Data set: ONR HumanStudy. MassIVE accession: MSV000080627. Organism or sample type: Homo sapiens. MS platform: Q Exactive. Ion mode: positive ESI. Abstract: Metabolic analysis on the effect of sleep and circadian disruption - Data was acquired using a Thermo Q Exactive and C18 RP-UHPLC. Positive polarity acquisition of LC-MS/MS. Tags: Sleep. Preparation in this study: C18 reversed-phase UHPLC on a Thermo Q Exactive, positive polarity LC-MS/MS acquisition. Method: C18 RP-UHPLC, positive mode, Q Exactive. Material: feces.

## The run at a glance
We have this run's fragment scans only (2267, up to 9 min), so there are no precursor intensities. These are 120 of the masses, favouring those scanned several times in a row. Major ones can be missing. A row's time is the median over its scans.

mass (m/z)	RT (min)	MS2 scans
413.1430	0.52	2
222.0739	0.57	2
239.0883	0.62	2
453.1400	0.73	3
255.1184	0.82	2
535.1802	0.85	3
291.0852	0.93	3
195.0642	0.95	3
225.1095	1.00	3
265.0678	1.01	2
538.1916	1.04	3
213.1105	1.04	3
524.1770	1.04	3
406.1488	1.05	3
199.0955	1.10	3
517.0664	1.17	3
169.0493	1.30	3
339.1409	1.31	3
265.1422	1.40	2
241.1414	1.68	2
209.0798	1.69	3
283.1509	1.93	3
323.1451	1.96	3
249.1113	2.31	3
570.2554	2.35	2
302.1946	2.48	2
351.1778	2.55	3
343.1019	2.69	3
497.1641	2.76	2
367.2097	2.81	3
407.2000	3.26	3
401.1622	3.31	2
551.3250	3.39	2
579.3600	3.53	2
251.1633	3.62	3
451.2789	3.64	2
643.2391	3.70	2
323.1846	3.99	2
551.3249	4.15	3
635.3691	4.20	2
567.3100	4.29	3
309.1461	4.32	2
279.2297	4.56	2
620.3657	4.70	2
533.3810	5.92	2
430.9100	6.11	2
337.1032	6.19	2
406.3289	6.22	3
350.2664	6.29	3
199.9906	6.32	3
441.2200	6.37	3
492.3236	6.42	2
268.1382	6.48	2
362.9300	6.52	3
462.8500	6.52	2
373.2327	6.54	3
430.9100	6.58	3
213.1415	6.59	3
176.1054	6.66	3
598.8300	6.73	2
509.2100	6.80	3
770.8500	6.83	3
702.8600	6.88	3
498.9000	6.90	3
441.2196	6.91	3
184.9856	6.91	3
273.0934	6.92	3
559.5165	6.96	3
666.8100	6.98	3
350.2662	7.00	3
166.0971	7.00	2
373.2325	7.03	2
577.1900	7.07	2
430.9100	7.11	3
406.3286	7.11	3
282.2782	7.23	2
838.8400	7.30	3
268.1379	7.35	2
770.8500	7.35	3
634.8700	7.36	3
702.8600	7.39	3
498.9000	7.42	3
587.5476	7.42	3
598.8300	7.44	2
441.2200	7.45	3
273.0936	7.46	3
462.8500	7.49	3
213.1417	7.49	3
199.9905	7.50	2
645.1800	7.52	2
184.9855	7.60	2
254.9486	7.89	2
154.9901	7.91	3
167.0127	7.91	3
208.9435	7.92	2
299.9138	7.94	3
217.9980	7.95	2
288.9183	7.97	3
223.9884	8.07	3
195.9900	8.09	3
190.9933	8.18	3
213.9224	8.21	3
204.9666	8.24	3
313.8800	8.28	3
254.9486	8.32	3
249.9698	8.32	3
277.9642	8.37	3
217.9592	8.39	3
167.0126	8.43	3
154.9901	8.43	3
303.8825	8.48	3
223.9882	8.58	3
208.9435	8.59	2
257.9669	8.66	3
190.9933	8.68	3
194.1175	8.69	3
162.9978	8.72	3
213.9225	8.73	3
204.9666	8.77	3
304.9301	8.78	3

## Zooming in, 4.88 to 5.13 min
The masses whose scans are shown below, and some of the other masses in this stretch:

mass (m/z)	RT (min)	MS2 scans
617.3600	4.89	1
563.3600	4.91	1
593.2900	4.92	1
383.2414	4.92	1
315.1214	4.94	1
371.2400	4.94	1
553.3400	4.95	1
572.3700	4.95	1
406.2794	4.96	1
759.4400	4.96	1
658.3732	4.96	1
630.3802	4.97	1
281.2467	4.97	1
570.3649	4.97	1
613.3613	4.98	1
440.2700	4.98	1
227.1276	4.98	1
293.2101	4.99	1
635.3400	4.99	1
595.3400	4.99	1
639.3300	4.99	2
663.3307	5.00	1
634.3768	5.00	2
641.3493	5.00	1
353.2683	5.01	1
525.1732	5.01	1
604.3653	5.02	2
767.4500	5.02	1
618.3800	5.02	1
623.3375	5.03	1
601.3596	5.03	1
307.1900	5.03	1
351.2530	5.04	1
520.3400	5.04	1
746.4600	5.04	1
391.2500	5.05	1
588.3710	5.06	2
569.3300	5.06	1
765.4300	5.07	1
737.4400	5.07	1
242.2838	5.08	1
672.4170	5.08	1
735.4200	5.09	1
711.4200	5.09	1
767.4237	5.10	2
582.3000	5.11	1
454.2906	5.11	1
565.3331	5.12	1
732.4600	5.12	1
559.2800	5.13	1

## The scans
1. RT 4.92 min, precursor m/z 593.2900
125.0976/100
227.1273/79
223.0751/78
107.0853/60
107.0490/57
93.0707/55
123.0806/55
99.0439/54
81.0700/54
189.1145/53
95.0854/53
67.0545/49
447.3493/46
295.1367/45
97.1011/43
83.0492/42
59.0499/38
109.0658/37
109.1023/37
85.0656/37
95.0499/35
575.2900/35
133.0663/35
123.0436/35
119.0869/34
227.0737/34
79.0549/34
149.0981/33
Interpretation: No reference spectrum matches. No formula scored well. Fragments with one fitting formula: 109.1023 C8H13+, 109.0658 C7H9O+, 107.0853 C8H11+, 97.1011 C7H13+, 95.0854 C7H11+, 95.0499 C6H7O+, 93.0707 C7H9+, 85.0656 C5H9O+, 81.0700 C6H9+, 79.0549 C6H7+, 67.0545 C5H7+, 59.0499 C3H7O+.

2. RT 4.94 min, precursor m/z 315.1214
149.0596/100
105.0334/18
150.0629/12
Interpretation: Likely Diethylene glycol dibenzoate, O=C(OCCOCCOC(=O)c1ccccc1)c1ccccc1 (C18H18O5, [M+H]+).
Assigned peaks:
  105.0334 = C7H5O+ benzoyl
  149.0596 = C9H9O2+ (piece *CCOC(=O)c1ccccc1)
Possible structures for C18H18O5 [M+H]+ (probability):
  Diethylene glycol dibenzoate, O=C(OCCOCCOC(=O)c1ccccc1)c1ccccc1 (0.84)
  other (0.16)

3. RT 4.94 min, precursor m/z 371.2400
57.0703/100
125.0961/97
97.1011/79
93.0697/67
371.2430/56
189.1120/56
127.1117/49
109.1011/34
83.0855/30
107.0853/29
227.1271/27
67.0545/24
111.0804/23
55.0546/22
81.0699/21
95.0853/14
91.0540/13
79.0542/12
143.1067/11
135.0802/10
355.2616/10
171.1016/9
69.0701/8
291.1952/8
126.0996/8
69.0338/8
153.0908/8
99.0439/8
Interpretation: Ion formula probably C20H35O6+.
Assigned peaks:
  55.0546 = C4H7+
  57.0703 = C4H9+
  67.0545 = C5H7+
  69.0338 = C4H5O+
  69.0701 = C5H9+
  79.0542 = C6H7+
  81.0699 = C6H9+
  83.0855 = C6H11+
  91.0540 = C7H7+
  93.0697 = C7H9+
  95.0853 = C7H11+
  97.1011 = C7H13+
  99.0439 = C5H7O2+
  107.0853 = C8H11+
  109.1011 = C8H13+
  111.0804 = C7H11O+
  127.1117 = C8H15O+
  143.1067 = C8H15O2+
  153.0908 = C9H13O2+
  171.1016 = C9H15O3+
  189.1120 = C9H17O4+
  227.1271 = C12H19O4+
  291.1952 = C18H27O3+
  371.2430 = C20H35O6+ precursor

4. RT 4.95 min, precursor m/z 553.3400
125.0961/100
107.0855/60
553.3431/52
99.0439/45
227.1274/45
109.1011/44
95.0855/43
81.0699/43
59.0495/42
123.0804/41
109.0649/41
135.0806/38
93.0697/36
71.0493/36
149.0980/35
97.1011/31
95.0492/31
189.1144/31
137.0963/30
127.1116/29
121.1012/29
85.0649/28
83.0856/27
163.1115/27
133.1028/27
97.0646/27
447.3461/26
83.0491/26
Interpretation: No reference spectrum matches. No formula scored well. Fragments with one fitting formula: 121.1012 C9H13+, 109.1011 C8H13+, 107.0855 C8H11+, 97.1011 C7H13+, 95.0855 C7H11+, 93.0697 C7H9+, 83.0856 C6H11+, 81.0699 C6H9+, 59.0495 C3H7O+.

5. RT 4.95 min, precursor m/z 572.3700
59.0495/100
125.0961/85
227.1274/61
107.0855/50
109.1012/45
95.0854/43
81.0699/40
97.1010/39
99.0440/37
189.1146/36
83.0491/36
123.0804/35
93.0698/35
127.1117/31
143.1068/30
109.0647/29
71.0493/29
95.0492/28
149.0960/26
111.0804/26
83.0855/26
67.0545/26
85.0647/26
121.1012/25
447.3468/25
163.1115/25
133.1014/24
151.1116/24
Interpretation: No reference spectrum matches. Ranked ion formulas (unconfirmed): C30H55NO7P+ 0.39. Fragments with one fitting formula: 133.1014 C10H13+, 121.1012 C9H13+, 109.1012 C8H13+, 107.0855 C8H11+, 97.1010 C7H13+, 95.0854 C7H11+, 93.0698 C7H9+, 83.0855 C6H11+, 81.0699 C6H9+, 67.0545 C5H7+, 59.0495 C3H7O+.

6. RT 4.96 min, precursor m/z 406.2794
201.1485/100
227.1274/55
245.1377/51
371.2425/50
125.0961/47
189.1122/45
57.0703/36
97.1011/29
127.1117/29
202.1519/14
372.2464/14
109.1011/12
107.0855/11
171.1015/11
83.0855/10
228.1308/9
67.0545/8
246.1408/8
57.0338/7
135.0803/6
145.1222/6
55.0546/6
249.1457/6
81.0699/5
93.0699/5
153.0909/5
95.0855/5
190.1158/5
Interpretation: Ion formula probably C20H40NO7+.
Assigned peaks:
  55.0546 = C4H7+
  57.0338 = C3H5O+
  57.0703 = C4H9+
  67.0545 = C5H7+
  81.0699 = C6H9+
  83.0855 = C6H11+
  93.0699 = C7H9+
  95.0855 = C7H11+
  97.1011 = C7H13+
  107.0855 = C8H11+
  109.1011 = C8H13+
  127.1117 = C8H15O+
  145.1222 = C8H17O2+
  153.0909 = C9H13O2+
  171.1015 = C9H15O3+
  189.1122 = C9H17O4+
  201.1485 = C11H21O3+
  245.1377 = C12H21O5+
  371.2425 = C20H35O6+

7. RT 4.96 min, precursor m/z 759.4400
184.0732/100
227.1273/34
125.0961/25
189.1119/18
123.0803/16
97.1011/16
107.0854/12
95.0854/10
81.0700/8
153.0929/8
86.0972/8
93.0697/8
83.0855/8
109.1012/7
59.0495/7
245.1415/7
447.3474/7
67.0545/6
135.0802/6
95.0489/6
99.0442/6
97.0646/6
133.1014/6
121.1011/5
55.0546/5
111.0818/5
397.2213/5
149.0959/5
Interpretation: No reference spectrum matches. No formula scored well. Fragments with one fitting formula: 133.1014 C10H13+, 121.1011 C9H13+, 109.1012 C8H13+, 107.0854 C8H11+, 97.1011 C7H13+, 95.0854 C7H11+, 93.0697 C7H9+, 86.0972 C5H12N+, 83.0855 C6H11+, 81.0700 C6H9+, 67.0545 C5H7+, 59.0495 C3H7O+, 55.0546 C4H7+.

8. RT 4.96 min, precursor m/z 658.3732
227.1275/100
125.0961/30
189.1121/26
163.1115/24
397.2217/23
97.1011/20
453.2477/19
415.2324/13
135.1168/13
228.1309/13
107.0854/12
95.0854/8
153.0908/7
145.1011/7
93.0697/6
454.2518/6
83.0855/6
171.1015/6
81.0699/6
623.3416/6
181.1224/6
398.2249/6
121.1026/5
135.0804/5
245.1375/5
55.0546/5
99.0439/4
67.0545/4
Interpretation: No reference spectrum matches. Ranked ion formulas (unconfirmed): C40H52NO7+ 0.14. Fragments with one fitting formula: 145.1011 C11H13+, 135.1168 C10H15+, 107.0854 C8H11+, 97.1011 C7H13+, 95.0854 C7H11+, 93.0697 C7H9+, 83.0855 C6H11+, 81.0699 C6H9+.

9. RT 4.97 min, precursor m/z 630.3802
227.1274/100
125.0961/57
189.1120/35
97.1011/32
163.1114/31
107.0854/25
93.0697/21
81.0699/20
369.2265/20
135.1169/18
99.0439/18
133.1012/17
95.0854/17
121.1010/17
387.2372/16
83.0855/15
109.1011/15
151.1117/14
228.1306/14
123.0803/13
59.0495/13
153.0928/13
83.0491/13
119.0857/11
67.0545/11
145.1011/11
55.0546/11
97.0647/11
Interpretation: Ion C32H56NO11+, likely [M+NH4]+ of C32H52O11; structure open.
Assigned peaks:
  55.0546 = C4H7+
  59.0495 = C3H7O+
  67.0545 = C5H7+
  81.0699 = C6H9+
  83.0491 = C5H7O+
  83.0855 = C6H11+
  93.0697 = C7H9+
  95.0854 = C7H11+
  97.0647 = C6H9O+
  97.1011 = C7H13+
  99.0439 = C5H7O2+
  107.0854 = C8H11+
  109.1011 = C8H13+
  119.0857 = C9H11+
  121.1010 = C9H13+
  133.1012 = C10H13+
  135.1169 = C10H15+
  145.1011 = C11H13+
  151.1117 = C10H15O+
  163.1114 = C11H15O+
  189.1120 = C9H17O4+
  227.1274 = C12H19O4+
  369.2265 = C20H33O6+
  387.2372 = C20H35O7+

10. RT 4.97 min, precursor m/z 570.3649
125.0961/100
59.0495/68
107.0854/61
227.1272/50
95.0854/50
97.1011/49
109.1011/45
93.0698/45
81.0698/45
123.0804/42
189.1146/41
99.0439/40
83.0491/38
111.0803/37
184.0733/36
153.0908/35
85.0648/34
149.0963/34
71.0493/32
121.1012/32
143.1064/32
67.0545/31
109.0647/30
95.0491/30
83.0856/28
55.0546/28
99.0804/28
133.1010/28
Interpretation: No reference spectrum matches. Ranked ion formulas (unconfirmed): C30H52NO9+ 0.20. Fragments with one fitting formula: 133.1010 C10H13+, 121.1012 C9H13+, 109.1011 C8H13+, 107.0854 C8H11+, 97.1011 C7H13+, 95.0854 C7H11+, 93.0698 C7H9+, 83.0856 C6H11+, 81.0698 C6H9+, 67.0545 C5H7+, 59.0495 C3H7O+, 55.0546 C4H7+.

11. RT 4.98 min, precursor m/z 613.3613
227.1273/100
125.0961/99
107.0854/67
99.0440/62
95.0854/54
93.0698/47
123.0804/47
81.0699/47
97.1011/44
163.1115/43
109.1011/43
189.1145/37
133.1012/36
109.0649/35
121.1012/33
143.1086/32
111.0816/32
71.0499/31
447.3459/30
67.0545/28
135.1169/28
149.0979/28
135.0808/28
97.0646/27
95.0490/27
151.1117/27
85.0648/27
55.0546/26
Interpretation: Ion formula probably C32H53O11+. Another ion of the same compound would help confirm this.
Assigned peaks:
  55.0546 = C4H7+
  67.0545 = C5H7+
  71.0499 = C4H7O+
  81.0699 = C6H9+
  85.0648 = C5H9O+
  93.0698 = C7H9+
  95.0490 = C6H7O+
  95.0854 = C7H11+
  97.0646 = C6H9O+
  97.1011 = C7H13+
  99.0440 = C5H7O2+
  107.0854 = C8H11+
  109.0649 = C7H9O+
  109.1011 = C8H13+
  111.0816 = C7H11O+
  121.1012 = C9H13+
  133.1012 = C10H13+
  135.1169 = C10H15+
  151.1117 = C10H15O+
  163.1115 = C11H15O+
  227.1273 = C12H19O4+
  447.3459 = C28H47O4+

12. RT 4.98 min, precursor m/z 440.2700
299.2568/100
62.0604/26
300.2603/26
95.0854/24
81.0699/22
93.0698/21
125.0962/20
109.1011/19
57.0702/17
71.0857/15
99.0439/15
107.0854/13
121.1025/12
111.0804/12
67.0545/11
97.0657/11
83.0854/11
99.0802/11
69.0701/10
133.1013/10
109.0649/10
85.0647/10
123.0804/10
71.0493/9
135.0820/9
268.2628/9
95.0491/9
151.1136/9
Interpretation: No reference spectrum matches. No formula scored well. Fragments with one fitting formula: 133.1013 C10H13+, 109.1011 C8H13+, 107.0854 C8H11+, 97.0657 C6H9O+, 95.0854 C7H11+, 93.0698 C7H9+, 83.0854 C6H11+, 81.0699 C6H9+, 71.0857 C5H11+, 69.0701 C5H9+, 67.0545 C5H7+, 62.0604 C2H8NO+, 57.0702 C4H9+.

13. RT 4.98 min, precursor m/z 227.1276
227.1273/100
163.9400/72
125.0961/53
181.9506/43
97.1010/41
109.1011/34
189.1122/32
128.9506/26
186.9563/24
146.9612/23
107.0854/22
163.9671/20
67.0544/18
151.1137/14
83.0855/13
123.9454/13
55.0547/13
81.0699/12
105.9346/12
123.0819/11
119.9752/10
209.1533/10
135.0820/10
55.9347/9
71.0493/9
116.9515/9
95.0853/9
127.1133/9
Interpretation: The ion is C12H19O4+. Possibly formed in the source.

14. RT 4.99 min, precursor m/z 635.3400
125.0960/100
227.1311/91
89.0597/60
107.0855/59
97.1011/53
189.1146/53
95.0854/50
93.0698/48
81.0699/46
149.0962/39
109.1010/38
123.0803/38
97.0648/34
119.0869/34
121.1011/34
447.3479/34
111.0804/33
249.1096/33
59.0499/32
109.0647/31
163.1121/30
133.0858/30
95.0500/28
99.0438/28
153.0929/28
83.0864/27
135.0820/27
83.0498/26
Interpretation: Comes out with scan 9, and the two masses fit one molecule, C32H52O11, as [M+NH4]+ there and [M+Na]+ here. The ion is then C32H52NaO11+.
Assigned peaks:
  59.0499 = C3H7O+
  81.0699 = C6H9+
  83.0498 = C5H7O+
  83.0864 = C6H11+
  89.0597 = C4H9O2+
  93.0698 = C7H9+
  95.0500 = C6H7O+
  95.0854 = C7H11+
  97.0648 = C6H9O+
  97.1011 = C7H13+
  99.0438 = C5H7O2+
  107.0855 = C8H11+
  109.0647 = C7H9O+
  109.1010 = C8H13+
  111.0804 = C7H11O+
  121.1011 = C9H13+
  133.0858 = C6H13O3+
  149.0962 = C10H13O+
  163.1121 = C11H15O+
  249.1096 = C12H18NaO4+

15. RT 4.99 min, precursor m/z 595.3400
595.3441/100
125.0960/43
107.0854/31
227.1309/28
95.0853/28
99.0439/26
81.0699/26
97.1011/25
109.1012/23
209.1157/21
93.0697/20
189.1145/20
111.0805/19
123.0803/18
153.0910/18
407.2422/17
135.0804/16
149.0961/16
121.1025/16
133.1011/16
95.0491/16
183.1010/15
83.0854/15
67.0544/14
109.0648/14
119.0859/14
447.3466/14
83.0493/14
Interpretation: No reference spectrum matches. No formula scored well. Fragments with one fitting formula: 133.1011 C10H13+, 119.0859 C9H11+, 109.1012 C8H13+, 107.0854 C8H11+, 97.1011 C7H13+, 95.0853 C7H11+, 93.0697 C7H9+, 83.0854 C6H11+, 81.0699 C6H9+, 67.0544 C5H7+.

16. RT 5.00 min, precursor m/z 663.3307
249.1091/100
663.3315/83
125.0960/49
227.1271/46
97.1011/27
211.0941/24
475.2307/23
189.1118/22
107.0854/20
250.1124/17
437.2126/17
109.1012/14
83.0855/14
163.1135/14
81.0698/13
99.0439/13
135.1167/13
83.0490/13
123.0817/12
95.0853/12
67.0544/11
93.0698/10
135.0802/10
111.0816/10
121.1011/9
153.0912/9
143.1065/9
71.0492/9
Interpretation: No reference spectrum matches. No formula scored well. Fragments with one fitting formula: 135.1167 C10H15+, 121.1011 C9H13+, 111.0816 C7H11O+, 109.1012 C8H13+, 107.0854 C8H11+, 97.1011 C7H13+, 95.0853 C7H11+, 93.0698 C7H9+, 83.0855 C6H11+, 81.0698 C6H9+, 67.0544 C5H7+.

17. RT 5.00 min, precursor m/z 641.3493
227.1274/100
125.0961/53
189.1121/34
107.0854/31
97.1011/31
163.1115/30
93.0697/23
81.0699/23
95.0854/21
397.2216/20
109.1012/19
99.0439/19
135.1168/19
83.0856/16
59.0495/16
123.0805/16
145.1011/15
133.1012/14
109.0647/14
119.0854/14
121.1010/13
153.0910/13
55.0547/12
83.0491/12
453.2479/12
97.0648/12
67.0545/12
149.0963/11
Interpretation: Ion formula probably C31H54NaO12+. Another ion of the same compound would help confirm this.
Assigned peaks:
  55.0547 = C4H7+
  59.0495 = C3H7O+
  67.0545 = C5H7+
  81.0699 = C6H9+
  83.0491 = C5H7O+
  83.0856 = C6H11+
  93.0697 = C7H9+
  95.0854 = C7H11+
  97.0648 = C6H9O+
  97.1011 = C7H13+
  99.0439 = C5H7O2+
  107.0854 = C8H11+
  109.0647 = C7H9O+
  109.1012 = C8H13+
  119.0854 = C9H11+
  121.1010 = C9H13+
  133.1012 = C10H13+
  135.1168 = C10H15+
  145.1011 = C11H13+
  149.0963 = C10H13O+
  153.0910 = C9H13O2+
  163.1115 = C11H15O+
  189.1121 = C9H17O4+
  227.1274 = C12H19O4+

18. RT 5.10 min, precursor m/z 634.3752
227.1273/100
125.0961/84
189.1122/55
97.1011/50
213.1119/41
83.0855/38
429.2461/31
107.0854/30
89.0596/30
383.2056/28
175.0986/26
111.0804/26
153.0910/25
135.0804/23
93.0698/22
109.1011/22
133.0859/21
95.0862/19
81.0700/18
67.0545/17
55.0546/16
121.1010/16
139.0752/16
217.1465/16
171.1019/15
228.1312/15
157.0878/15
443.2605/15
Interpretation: Ion formula probably C31H56NO12+.
Assigned peaks:
  55.0546 = C4H7+
  67.0545 = C5H7+
  81.0700 = C6H9+
  83.0855 = C6H11+
  89.0596 = C4H9O2+
  93.0698 = C7H9+
  95.0862 = C7H11+
  97.1011 = C7H13+
  107.0854 = C8H11+
  109.1011 = C8H13+
  111.0804 = C7H11O+
  121.1010 = C9H13+
  133.0859 = C6H13O3+
  139.0752 = C8H11O2+
  153.0910 = C9H13O2+
  171.1019 = C9H15O3+
  189.1122 = C9H17O4+
  213.1119 = C11H17O4+
  227.1273 = C12H19O4+
  383.2056 = C20H31O7+
  429.2461 = C22H37O8+
  443.2605 = C23H39O8+

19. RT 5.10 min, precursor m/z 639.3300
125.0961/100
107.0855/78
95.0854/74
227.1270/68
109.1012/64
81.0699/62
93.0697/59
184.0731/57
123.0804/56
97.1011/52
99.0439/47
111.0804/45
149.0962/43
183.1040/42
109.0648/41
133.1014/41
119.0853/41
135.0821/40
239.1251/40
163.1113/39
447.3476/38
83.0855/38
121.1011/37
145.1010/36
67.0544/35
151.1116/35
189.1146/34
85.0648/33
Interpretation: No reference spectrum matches. No formula scored well. Fragments with one fitting formula: 145.1010 C11H13+, 133.1014 C10H13+, 121.1011 C9H13+, 119.0853 C9H11+, 109.1012 C8H13+, 107.0855 C8H11+, 97.1011 C7H13+, 95.0854 C7H11+, 93.0697 C7H9+, 83.0855 C6H11+, 81.0699 C6H9+, 67.0544 C5H7+.

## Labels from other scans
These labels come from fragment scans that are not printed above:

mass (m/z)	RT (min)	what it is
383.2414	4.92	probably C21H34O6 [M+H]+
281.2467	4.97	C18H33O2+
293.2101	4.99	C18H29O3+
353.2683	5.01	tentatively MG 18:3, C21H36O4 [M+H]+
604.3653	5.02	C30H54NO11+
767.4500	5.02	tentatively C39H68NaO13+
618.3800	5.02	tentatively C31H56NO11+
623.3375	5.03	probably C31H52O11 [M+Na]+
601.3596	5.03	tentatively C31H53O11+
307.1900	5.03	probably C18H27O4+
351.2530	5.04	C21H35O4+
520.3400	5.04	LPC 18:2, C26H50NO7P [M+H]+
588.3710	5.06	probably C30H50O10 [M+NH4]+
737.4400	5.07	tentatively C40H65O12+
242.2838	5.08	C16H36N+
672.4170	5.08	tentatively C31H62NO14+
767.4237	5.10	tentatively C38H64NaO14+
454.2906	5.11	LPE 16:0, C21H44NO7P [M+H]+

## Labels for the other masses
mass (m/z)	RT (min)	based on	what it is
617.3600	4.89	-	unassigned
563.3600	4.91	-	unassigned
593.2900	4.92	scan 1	unassigned
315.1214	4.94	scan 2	likely Diethylene glycol dibenzoate, C18H18O5 [M+H]+, usually a lab contaminant
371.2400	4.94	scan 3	tentatively C20H35O6+
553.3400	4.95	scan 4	unassigned
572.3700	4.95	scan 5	unassigned
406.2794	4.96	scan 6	tentatively C20H40NO7+
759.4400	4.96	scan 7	unassigned
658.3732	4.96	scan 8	unassigned
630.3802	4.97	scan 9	probably C32H52O11 [M+NH4]+
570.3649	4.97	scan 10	unassigned
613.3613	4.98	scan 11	tentatively C32H53O11+
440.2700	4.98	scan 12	unassigned
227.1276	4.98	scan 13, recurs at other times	probably C12H19O4+ (perhaps background, or a peak's tail)
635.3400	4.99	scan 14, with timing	probably [M+Na]+ of the molecule that gives 630.3802 (C32H52O11)
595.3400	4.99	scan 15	unassigned
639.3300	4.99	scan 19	unassigned
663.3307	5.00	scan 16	unassigned
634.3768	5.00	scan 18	tentatively C31H56NO12+
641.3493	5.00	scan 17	tentatively C31H54NaO12+
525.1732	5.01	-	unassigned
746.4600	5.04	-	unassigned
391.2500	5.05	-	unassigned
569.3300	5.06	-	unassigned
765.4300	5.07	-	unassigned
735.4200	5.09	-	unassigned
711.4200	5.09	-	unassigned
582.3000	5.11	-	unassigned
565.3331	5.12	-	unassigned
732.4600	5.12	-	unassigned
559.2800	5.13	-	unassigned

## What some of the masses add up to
- At 4.97 min, 2 masses probably come from one molecule, C32H52O11: 630.3802 [M+NH4]+ and 635.3400 [M+Na]+.